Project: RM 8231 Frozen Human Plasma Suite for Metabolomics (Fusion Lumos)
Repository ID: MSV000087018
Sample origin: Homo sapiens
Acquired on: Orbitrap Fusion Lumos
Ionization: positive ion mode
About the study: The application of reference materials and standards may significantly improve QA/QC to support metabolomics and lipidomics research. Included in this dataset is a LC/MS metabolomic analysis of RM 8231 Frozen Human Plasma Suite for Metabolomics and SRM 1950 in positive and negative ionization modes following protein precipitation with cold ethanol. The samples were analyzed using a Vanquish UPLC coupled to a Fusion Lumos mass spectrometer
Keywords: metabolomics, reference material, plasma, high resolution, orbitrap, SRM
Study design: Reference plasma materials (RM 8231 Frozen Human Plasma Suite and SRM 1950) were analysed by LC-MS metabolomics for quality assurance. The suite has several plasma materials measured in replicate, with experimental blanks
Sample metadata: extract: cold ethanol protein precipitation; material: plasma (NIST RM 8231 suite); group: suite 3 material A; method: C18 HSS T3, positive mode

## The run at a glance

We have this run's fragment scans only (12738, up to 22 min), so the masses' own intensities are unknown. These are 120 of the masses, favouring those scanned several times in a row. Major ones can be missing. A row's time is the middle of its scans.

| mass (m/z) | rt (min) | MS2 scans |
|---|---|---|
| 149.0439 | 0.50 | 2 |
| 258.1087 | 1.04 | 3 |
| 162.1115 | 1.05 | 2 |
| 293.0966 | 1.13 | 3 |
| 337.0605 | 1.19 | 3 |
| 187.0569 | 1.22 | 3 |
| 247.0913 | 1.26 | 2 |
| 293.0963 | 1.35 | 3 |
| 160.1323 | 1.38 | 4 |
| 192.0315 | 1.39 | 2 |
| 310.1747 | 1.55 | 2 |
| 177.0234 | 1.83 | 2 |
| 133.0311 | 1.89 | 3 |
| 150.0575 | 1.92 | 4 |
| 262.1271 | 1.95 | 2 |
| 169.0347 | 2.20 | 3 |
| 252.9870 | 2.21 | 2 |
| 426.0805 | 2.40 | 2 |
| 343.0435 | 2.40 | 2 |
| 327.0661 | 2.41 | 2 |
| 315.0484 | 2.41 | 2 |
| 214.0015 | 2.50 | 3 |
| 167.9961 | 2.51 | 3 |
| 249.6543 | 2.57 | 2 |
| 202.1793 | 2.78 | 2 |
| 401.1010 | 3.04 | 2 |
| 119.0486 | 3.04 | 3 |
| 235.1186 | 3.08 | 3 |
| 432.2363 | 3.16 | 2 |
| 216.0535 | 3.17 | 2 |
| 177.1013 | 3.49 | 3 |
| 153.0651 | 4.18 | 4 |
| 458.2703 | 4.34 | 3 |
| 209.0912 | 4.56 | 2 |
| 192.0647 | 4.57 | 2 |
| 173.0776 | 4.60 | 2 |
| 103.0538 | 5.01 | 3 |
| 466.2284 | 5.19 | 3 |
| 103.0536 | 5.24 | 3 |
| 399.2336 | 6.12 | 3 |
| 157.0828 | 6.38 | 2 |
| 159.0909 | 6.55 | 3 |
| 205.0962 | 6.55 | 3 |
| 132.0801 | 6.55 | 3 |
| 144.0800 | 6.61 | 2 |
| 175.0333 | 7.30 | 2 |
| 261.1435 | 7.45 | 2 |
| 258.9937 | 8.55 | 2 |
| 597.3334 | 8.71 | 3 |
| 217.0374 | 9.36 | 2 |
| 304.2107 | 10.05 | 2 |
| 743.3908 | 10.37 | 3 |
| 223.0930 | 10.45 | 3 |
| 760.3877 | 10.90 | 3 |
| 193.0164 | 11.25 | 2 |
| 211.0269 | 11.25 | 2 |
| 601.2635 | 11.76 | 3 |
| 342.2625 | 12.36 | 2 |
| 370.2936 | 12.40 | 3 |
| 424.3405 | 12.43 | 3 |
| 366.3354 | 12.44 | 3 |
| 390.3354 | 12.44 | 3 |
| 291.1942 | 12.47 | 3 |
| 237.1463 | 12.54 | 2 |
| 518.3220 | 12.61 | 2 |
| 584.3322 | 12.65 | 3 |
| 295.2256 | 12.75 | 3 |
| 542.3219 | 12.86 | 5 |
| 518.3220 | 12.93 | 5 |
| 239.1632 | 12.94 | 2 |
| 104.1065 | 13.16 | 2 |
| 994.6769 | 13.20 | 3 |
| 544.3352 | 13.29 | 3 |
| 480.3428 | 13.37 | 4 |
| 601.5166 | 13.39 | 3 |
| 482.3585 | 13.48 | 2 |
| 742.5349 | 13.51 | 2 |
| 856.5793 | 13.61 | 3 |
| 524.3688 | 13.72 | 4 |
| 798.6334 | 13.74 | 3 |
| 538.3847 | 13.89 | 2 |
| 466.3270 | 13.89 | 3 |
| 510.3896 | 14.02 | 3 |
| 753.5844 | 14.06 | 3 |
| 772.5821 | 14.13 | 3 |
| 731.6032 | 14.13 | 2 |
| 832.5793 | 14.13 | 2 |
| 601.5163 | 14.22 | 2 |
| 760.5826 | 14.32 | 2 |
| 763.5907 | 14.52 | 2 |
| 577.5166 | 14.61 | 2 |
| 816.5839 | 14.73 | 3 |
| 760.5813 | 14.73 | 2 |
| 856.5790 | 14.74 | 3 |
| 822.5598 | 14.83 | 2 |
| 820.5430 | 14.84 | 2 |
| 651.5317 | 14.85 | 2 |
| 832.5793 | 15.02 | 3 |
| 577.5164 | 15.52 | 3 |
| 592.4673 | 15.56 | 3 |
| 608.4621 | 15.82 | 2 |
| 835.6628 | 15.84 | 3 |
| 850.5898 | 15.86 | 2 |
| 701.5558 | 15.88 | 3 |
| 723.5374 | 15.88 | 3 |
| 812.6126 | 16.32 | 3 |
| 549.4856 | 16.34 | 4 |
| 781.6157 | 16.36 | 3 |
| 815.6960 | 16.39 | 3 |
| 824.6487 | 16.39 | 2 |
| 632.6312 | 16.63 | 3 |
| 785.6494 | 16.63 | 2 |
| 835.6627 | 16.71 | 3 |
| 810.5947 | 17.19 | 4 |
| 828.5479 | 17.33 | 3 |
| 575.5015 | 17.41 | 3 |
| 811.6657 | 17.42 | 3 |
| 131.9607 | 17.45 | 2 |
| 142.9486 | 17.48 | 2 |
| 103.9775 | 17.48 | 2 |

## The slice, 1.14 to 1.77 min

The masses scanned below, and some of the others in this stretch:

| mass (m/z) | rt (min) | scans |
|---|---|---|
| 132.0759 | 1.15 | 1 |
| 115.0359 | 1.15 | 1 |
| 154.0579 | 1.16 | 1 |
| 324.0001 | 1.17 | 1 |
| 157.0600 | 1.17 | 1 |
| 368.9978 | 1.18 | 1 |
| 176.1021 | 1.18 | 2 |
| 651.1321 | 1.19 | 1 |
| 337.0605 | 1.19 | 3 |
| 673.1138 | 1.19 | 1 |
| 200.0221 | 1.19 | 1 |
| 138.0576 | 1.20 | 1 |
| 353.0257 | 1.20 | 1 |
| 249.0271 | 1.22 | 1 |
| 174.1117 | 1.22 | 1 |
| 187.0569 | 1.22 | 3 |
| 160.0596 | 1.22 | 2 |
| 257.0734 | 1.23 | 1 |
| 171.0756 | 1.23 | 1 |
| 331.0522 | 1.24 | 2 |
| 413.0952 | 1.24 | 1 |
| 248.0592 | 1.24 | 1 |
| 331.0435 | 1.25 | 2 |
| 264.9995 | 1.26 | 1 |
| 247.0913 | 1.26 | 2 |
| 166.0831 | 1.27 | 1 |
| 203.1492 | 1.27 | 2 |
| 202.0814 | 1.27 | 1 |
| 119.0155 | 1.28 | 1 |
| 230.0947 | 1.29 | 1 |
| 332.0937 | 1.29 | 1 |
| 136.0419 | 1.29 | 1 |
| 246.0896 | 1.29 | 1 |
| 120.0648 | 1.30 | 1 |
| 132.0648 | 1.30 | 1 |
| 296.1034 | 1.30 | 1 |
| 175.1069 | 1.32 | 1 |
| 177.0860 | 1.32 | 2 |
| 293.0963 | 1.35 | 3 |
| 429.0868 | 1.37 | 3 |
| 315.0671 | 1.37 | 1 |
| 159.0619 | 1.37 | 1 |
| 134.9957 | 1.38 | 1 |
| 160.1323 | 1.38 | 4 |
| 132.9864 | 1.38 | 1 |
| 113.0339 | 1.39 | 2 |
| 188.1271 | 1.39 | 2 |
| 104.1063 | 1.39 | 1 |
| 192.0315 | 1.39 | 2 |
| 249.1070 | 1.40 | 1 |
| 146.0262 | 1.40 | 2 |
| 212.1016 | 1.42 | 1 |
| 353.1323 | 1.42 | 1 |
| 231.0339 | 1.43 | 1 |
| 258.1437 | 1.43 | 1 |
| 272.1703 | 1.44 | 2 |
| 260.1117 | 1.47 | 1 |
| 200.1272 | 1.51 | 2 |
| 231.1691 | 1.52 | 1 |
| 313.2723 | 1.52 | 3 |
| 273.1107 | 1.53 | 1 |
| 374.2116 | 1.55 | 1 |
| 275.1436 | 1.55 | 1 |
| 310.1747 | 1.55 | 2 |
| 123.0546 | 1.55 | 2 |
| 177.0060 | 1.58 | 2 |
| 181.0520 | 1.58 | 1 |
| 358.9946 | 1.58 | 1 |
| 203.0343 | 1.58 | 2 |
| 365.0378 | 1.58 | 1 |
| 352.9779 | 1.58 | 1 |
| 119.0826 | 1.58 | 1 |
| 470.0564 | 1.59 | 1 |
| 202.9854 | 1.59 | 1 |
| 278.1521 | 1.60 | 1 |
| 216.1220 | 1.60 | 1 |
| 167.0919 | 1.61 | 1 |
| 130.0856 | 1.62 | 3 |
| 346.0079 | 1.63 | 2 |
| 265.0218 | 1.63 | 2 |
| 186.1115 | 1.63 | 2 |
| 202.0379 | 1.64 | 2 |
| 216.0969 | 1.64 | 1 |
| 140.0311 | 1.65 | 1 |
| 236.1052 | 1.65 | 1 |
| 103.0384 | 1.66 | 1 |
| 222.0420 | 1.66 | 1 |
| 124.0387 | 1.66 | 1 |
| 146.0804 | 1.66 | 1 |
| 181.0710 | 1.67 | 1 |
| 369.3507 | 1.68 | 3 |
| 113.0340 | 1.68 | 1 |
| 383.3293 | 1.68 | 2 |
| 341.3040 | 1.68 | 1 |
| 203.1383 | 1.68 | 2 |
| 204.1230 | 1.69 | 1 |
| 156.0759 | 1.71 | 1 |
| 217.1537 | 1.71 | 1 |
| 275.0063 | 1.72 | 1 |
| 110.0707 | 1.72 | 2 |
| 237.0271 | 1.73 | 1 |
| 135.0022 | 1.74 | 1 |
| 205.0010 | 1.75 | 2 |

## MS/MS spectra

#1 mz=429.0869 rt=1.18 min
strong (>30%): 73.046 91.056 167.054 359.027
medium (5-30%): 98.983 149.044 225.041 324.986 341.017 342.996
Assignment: Reads as siloxane background ion.

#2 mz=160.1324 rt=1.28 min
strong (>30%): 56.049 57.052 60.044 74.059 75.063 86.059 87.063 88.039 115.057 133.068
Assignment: Best ion formula, uncertain: C8H18NO2+. Much of the strong signal is not assigned to this ion.

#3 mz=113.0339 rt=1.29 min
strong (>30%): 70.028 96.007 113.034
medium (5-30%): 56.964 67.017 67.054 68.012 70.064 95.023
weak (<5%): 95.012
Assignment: [M+H]+ of C4H4N2O2; best candidate, uncertain: Uracil, O=c1cc[nH]c(=O)[nH]1. Class: Diazines.
Fragment ions: 113.034 precursor | 96.007 C4H2NO2+ (loss of NH3) | 95.023 C4H3N2O+ (loss of H2O) | 70.028 C3H4NO+ (loss of HNCO) | 68.012 C3H2NO+ (loss of CH3NO)
Chance of each structure for C4H4N2O2 [M+H]+: 60% Uracil, O=c1cc[nH]c(=O)[nH]1 | 40% none of these

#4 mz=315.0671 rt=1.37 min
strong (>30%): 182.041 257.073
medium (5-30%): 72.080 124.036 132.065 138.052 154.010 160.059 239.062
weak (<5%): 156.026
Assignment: Best ion formula, uncertain: C11H16NaO9+. This ion alone may not settle the call.

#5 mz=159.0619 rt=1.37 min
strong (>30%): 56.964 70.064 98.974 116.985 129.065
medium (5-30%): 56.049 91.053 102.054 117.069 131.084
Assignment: Small ions: 129.065 C5H9N2O2+, 102.054 C4H8NO2+, 56.049 C3H6N+.

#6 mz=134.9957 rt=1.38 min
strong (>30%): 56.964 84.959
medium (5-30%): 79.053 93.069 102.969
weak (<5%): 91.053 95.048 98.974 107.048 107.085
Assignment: Likely calcium adduct ion: CaC2H7O4+.

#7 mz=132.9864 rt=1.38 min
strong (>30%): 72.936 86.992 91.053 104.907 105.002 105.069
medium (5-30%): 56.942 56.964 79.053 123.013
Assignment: Not annotated.

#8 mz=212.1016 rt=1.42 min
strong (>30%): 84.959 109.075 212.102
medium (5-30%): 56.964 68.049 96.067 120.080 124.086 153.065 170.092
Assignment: [M+H]+ of C9H13N3O3, probably N-Acetyl-3-methylhistidine, CC(=O)NC(Cc1cncn1C)C(=O)O. Class: Carboxylic acids and derivatives.
Fragment ions: 212.102 precursor | 153.065 C7H9N2O2+ (*C(Cc1cncn1C)C(=O)O) | 124.086 C6H10N3+ (loss of C3H4O3) | 120.080 C8H10N+ (loss of CH4N2O3) | 109.075 C6H9N2+ (loss of C3H5NO3) | 68.049 C4H6N+ (loss of C5H8N2O3)
Chance of each structure for C9H13N3O3 [M+H]+: 74% N-Acetyl-3-methylhistidine, CC(=O)NC(Cc1cncn1C)C(=O)O | 26% none of these

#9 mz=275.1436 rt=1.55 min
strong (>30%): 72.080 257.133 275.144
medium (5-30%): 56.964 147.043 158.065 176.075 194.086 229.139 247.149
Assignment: Mass differences fit CO to 247.149, CH2O2 to 229.139. Small ions: 72.080 C4H10N+.

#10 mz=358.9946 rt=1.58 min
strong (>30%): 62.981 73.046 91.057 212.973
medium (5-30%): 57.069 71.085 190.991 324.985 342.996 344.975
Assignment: Small ions: 71.085 C5H11+, 57.069 C4H9+.

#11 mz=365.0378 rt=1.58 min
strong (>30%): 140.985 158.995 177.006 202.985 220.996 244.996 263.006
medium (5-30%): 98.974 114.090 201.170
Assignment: Mass differences fit C6H10O5 to 202.985. Small ions: 114.090 C6H12NO+. Candidate ion formulas, none certain: C10H13N4O9S+ 0.48.

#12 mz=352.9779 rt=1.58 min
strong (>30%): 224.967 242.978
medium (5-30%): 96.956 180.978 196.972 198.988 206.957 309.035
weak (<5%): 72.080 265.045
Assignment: Reads as inorganic or metal-containing ion.

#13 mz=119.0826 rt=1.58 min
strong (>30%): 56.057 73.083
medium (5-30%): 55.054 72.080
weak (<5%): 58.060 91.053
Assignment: Small ions: 72.080 C4H10N+, 55.054 C4H7+.

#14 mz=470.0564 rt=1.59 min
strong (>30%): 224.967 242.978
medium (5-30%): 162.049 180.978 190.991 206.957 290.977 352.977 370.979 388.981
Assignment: Reads as inorganic or metal-containing ion.

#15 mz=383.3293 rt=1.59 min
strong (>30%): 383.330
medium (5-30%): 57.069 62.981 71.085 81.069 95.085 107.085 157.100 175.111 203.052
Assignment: Tentatively 3,5-cholestadien-7-one, CC(C)CCCC(C)C1CCC2C3C(=O)C=C4C=CCCC4(C)C3CCC12C or a related isomer (C27H42O, [M+H]+). Class: Steroids and steroid derivatives.
Fragment ions: 383.330 precursor | 175.111 C12H15O+ | 157.100 C12H13+ | 107.085 C8H11+ | 95.085 C7H11+ | 81.069 C6H9+ | 71.085 C5H11+ | 57.069 C4H9+
Chance of each structure for C27H42O [M+H]+: 41% 3,5-cholestadien-7-one, CC(C)CCCC(C)C1CCC2C3C(=O)C=C4C=CCCC4(C)C3CCC12C | 20% CC(C)CCCC(C)C1CCC2C3=CC=C4CC(=O)CCC4(C)C3CCC21C | 6% CC(C)CCCC(C)C1CCC2C3=CC(=O)C4CC=CCC4(C)C3CCC21C | 33% none of these

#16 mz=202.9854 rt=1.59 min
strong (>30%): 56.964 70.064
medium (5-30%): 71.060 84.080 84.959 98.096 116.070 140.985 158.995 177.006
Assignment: Mass differences fit CO2 to 158.995.

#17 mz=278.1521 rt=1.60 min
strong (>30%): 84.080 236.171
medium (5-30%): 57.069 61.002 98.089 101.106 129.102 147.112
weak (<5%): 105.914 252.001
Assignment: Ion C11H24N3O3S+, likely [M+H]+ of C11H23N3O3S; structure open. Class: Carboxylic acids and derivatives. A better scan would help confirm this.
Fragment ions: 147.112 C6H15N2O2+ (loss of C5H9NOS) | 129.102 C6H13N2O+ (loss of C5H11NO2S) | 101.106 C5H13N2+ (loss of C6H11NO3S) | 84.080 C5H10N+ (loss of C6H14N2O3S) | 57.069 C4H9+
Chance of each structure for C11H23N3O3S [M+H]+: 43% Lys-Met, CSCCC(NC(=O)C(N)CCCCN)C(=O)O | 57% none of these

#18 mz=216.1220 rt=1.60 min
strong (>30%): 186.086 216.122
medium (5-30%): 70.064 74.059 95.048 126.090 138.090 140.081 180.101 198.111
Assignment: Ion formula C10H18NO4+; adduct and structure open.
Fragment ions: 216.122 precursor | 198.111 C10H16NO3+ (loss of H2O) | 180.101 C10H14NO2+ (loss of 2 H2O) | 138.090 C8H12NO+ (loss of C2H6O3) | 126.090 C7H12NO+ (loss of C3H6O3) | 95.048 C6H7O+ (loss of C4H11NO3) | 74.059 C3H8NO+ (loss of C7H10O3) | 70.064 C4H8N+ (loss of C6H10O4)

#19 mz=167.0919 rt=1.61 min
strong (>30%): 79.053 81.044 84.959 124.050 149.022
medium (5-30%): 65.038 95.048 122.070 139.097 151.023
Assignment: Ion C7H11N4O+, likely [M+H]+ of C7H10N4O; structure open. A better scan would help confirm this.
Fragment ions: 139.097 C6H11N4+ (loss of CO) | 124.050 C5H6N3O+ (loss of C2H5N) | 122.070 C6H8N3+ (loss of CH3NO) | 81.044 C4H5N2+ (loss of C3H6N2O) | 65.038 C5H5+ (loss of C2H6N4O)
Chance of each structure for C7H10N4O [M+H]+: 23% 4-amino-5-formamidomethyl-2-methylpyrimidine, Cc1ncc(CNC=O)c(N)n1 | 4% Cc1cnc(CNC=O)nc1N (in silico) | 4% 3-methyl-7,8-dihydro-4H-imidazo[4,5-d][1,3]diazepin-8-ol, Cn1cnc2c1NC=NCC2O | 69% none of these

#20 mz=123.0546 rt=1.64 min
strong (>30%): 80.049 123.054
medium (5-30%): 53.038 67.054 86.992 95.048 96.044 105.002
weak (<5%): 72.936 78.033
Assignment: [M+H]+ of C6H6N2O. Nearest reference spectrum Nicotinamide, NC(=O)c1cccnc1; the fit is partial, so an isomer is as likely. The isomer Isonicotinamide (NC(=O)c1ccncc1) fits about as well. (Pyridines and derivatives).
Fragment ions: 123.054 precursor | 96.044 C5H6NO+ (loss of HCN) | 80.049 C5H6N+ (loss of HNCO) | 78.033 C5H4N+ (loss of CH3NO) | 53.038 C4H5+ (loss of C2H2N2O)

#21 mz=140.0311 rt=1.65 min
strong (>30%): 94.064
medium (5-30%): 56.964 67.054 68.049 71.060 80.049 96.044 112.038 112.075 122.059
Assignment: Best ion formula, uncertain: C6H6NO3+. Much of the strong signal is not assigned to this ion.

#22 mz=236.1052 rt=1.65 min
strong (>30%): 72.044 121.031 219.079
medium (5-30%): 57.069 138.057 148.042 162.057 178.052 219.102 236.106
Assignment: Best ion formula, uncertain: C8H18N3O3S+.
Fragment ions: 236.106 precursor | 219.079 C8H15N2O3S+ (loss of NH3) | 178.052 C6H12NO3S+ (loss of C2H6N2) | 162.057 C6H12NO2S+ (loss of C2H6N2O) | 148.042 C5H10NO2S+ (loss of C3H8N2O) | 138.057 C4H12NO2S+ (loss of C4H6N2O) | 121.031 C4H9O2S+ (loss of C4H9N3O) | 72.044 C3H6NO+ (loss of C5H12N2O2S) | 57.069 C4H9+ (loss of C4H9N3O3S)

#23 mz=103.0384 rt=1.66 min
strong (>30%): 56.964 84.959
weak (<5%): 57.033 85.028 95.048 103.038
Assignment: Ion formula C4H7O3+; adduct and structure open. May be an in-source fragment. Much of the strong signal is not assigned to this ion.

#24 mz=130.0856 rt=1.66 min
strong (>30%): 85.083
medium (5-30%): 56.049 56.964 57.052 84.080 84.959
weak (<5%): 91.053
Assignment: Ion formula C6H12NO2+; adduct and structure open. May be an in-source fragment. Much of the strong signal is not assigned to this ion.

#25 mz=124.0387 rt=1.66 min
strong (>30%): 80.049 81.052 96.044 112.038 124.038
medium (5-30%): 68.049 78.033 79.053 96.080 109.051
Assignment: Ion C6H6NO2+, likely [M+H]+ of C6H5NO2; structure open.
Fragment ions: 124.038 precursor | 96.044 C5H6NO+ (loss of CO) | 80.049 C5H6N+ (loss of CO2) | 78.033 C5H4N+ (loss of CH2O2) | 68.049 C4H6N+ (loss of C2O2)

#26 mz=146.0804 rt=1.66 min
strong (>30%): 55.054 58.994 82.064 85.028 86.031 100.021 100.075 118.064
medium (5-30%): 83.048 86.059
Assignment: Ion C6H12NO3+, likely [M+H]+ of C6H11NO3; structure open.
Fragment ions: 100.075 C5H10NO+ (loss of CH2O2) | 86.059 C4H8NO+ (loss of C2H4O2) | 85.028 C4H5O2+ (loss of C2H7NO) | 83.048 C5H7O+ (loss of CH5NO2) | 82.064 C5H8N+ (loss of CH2O2 + H2O) | 55.054 C4H7+ (loss of C2H5NO3)

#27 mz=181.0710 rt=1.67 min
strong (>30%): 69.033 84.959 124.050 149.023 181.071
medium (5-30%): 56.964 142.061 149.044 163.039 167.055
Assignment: Ion C7H9N4O2+, likely [M+H]+ of C7H8N4O2; structure open.
Fragment ions: 181.071 precursor | 167.055 C6H7N4O2+ (loss of CH2) | 149.044 C6H5N4O+ (loss of CH4O) | 142.061 C5H8N3O2+ (loss of C2HN) | 124.050 C5H6N3O+ (loss of C2H3NO) | 69.033 C4H5O+ (loss of C3H4N4O)

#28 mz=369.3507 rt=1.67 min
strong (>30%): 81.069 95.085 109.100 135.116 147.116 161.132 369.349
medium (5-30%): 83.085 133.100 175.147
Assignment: Ion formula C27H45+; adduct and structure open. Class: Steroids and steroid derivatives.
Fragment ions: 369.349 precursor | 175.147 C13H19+ (loss of C14H26) | 161.132 C12H17+ | 147.116 C11H15+ | 135.116 C10H15+ | 133.100 C10H13+ | 109.100 C8H13+ | 95.085 C7H11+ | 83.085 C6H11+ | 81.069 C6H9+

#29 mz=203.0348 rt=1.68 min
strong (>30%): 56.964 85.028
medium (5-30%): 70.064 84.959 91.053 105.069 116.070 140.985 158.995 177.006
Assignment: Small ions: 105.069 C8H9+, 91.053 C7H7+, 85.028 C4H5O2+.

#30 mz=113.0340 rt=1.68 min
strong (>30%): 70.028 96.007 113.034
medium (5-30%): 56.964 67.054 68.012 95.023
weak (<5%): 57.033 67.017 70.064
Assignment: [M+H]+ of C4H4N2O2; best candidate, uncertain: Uracil, O=c1cc[nH]c(=O)[nH]1. Class: Diazines.
Fragment ions: 113.034 precursor | 96.007 C4H2NO2+ (loss of NH3) | 95.023 C4H3N2O+ (loss of H2O) | 70.028 C3H4NO+ (loss of HNCO) | 68.012 C3H2NO+ (loss of CH3NO) | 57.033 C3H5O+ (loss of CN2O)
Chance of each structure for C4H4N2O2 [M+H]+: 61% Uracil, O=c1cc[nH]c(=O)[nH]1 | 39% none of these

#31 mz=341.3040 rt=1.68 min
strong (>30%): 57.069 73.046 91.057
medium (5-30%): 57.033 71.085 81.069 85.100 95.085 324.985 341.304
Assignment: Ion formula C21H41O3+; adduct and structure open. A better scan would help confirm this. Much of the strong signal is not assigned to this ion.

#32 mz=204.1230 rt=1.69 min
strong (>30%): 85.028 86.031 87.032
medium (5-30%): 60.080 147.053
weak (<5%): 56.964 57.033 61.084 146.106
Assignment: Ion formula C9H18NO4+; adduct and structure open.

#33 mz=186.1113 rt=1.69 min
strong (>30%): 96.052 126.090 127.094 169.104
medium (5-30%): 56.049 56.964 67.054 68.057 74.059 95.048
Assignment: Ion formula C9H16NO3+; adduct and structure open. A better scan would help confirm this. Much of the strong signal is not assigned to this ion.

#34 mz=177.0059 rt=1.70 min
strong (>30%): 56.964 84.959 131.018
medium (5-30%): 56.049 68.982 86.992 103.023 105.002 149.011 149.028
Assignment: Reads as metal adduct ion.

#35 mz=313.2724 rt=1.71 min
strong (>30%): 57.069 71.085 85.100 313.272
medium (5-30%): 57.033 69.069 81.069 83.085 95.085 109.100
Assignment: [M+H-H2O]+ of MG 16:0, C19H38O4.
Fragment ions: 313.272 precursor | 109.100 C8H13+ | 95.085 C7H11+ | 85.100 C6H13+ | 83.085 C6H11+ | 81.069 C6H9+ | 71.085 C5H11+ | 69.069 C5H9+ | 57.069 C4H9+ | 57.033 C3H5O+

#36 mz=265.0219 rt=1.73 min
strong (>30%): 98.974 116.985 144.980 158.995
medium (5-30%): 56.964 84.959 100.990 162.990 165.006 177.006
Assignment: Likely calcium adduct ion: CaC7H13O8+. A better scan would help confirm this.

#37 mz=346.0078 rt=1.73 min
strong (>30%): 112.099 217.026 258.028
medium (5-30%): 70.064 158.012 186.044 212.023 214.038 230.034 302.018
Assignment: Reads as metal adduct ion.

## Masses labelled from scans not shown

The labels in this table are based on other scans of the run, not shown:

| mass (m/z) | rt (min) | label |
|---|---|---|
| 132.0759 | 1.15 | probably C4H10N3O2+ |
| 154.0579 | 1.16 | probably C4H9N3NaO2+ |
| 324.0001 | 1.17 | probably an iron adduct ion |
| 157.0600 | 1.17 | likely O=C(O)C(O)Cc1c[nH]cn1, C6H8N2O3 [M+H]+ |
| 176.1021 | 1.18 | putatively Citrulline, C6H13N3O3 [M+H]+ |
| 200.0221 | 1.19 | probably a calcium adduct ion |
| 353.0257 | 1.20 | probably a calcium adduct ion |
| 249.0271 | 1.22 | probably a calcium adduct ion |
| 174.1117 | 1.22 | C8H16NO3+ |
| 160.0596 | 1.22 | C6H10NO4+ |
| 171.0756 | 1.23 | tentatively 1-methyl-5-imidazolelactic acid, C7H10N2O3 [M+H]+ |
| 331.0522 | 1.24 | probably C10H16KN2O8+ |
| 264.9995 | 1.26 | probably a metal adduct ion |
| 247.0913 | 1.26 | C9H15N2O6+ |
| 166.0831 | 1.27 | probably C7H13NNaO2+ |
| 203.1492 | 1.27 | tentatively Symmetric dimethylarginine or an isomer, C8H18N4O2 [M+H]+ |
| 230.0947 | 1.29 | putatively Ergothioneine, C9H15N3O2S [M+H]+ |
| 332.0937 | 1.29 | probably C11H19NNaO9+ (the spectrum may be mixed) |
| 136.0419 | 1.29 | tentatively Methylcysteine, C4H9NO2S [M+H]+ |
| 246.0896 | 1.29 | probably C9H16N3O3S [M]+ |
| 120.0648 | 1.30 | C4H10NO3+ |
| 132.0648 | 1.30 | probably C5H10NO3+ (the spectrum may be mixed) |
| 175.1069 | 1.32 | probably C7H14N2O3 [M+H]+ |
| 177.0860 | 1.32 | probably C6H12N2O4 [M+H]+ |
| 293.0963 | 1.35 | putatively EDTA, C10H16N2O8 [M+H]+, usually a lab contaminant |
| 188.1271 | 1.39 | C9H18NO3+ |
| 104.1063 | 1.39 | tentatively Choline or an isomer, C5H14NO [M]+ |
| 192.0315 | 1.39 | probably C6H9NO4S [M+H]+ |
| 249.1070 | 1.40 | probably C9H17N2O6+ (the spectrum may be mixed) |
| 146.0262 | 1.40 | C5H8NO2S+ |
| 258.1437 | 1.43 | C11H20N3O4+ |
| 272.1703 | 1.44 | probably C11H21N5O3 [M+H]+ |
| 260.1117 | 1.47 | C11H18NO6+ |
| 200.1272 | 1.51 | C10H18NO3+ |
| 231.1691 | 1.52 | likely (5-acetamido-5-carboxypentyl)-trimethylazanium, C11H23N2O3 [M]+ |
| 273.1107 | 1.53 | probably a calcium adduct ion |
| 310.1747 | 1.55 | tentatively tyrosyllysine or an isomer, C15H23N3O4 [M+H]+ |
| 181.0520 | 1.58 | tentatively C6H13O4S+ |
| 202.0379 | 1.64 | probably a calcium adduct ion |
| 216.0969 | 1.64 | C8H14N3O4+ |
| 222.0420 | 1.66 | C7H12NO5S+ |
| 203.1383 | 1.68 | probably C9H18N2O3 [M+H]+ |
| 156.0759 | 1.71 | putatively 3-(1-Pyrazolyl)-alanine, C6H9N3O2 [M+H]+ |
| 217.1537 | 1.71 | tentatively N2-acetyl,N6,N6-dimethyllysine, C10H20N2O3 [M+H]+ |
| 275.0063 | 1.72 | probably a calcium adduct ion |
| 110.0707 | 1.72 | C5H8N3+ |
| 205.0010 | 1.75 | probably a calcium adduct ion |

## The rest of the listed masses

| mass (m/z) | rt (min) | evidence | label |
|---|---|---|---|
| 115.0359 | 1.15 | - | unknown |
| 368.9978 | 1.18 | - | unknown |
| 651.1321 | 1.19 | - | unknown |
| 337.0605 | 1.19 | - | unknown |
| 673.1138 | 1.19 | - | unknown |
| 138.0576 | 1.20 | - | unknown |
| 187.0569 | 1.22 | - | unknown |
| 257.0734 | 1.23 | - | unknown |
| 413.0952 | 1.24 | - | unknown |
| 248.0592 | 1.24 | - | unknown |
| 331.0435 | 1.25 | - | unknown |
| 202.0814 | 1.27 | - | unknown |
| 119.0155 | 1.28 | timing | probably [M+H-NH3]+ of the molecule that gives 136.0419 (tentatively Methylcysteine) |
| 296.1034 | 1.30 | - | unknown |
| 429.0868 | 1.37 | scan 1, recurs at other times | probably a siloxane background ion (perhaps background, or a peak's tail) |
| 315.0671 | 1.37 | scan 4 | tentatively C11H16NaO9+ |
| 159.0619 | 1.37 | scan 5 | unknown |
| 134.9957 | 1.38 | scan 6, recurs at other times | probably a calcium adduct ion (perhaps background, or a peak's tail) |
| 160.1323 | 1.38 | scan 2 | tentatively C8H18NO2+ (the spectrum may be mixed) |
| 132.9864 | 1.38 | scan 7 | unknown |
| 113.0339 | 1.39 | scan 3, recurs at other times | tentatively Uracil, C4H4N2O2 [M+H]+ (perhaps background, or a peak's tail) |
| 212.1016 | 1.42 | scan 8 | likely N-Acetyl-3-methylhistidine, C9H13N3O3 [M+H]+ |
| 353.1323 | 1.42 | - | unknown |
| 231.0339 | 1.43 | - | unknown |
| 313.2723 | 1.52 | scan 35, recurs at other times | MG 16:0, C19H38O4 [M+H-H2O]+ (perhaps background, or a peak's tail) |
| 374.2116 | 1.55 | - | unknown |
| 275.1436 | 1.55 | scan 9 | unknown |
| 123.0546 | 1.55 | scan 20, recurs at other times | tentatively Nicotinamide or an isomer, C6H6N2O [M+H]+ (perhaps background, or a peak's tail) |
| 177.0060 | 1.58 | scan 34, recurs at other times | probably a metal adduct ion (perhaps background, or a peak's tail) |
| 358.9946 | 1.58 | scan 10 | unknown |
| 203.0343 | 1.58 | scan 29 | unknown |
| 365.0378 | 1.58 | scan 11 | unknown |
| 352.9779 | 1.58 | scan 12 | probably an inorganic or metal-containing ion |
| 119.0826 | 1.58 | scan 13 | unknown |
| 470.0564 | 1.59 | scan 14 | probably an inorganic or metal-containing ion |
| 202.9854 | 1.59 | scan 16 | unknown |
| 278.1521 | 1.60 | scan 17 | probably C11H23N3O3S [M+H]+ |
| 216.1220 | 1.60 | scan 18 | C10H18NO4+ |
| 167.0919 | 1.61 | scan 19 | probably C7H10N4O [M+H]+ |
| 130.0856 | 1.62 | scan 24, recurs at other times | probably C6H12NO2+ (the spectrum may be mixed) (perhaps background, or a peak's tail) |
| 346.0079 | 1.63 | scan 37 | probably a metal adduct ion |
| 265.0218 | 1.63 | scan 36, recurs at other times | probably a calcium adduct ion (perhaps background, or a peak's tail) |
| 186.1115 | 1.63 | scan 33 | probably C9H16NO3+ (the spectrum may be mixed) |
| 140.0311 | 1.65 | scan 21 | tentatively C6H6NO3+ (the spectrum may be mixed) |
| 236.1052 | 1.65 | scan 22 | tentatively C8H18N3O3S+ |
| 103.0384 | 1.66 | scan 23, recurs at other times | probably C4H7O3+ (the spectrum may be mixed) (perhaps background, or a peak's tail) |
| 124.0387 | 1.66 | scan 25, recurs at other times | probably C6H5NO2 [M+H]+ (perhaps background, or a peak's tail) |
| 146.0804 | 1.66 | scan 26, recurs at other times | probably C6H11NO3 [M+H]+ (perhaps background, or a peak's tail) |
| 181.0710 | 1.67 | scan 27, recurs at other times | probably C7H8N4O2 [M+H]+ (perhaps background, or a peak's tail) |
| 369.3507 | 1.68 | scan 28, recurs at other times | C27H45+ (perhaps background, or a peak's tail) |
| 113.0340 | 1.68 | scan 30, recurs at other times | tentatively Uracil, C4H4N2O2 [M+H]+ (perhaps background, or a peak's tail) |
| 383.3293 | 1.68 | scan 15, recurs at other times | tentatively 3,5-cholestadien-7-one or an isomer, C27H42O [M+H]+ (perhaps background, or a peak's tail) |
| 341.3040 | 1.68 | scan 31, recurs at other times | probably C21H41O3+ (the spectrum may be mixed) (perhaps background, or a peak's tail) |
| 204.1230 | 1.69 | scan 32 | probably C9H18NO4+ |
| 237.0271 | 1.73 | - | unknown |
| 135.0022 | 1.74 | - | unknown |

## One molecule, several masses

- At 1.29 min, 2 masses probably come from one molecule, tentatively Methylcysteine (C4H9NO2S): 136.0419 [M+H]+ and 119.0155 [M+H-NH3]+.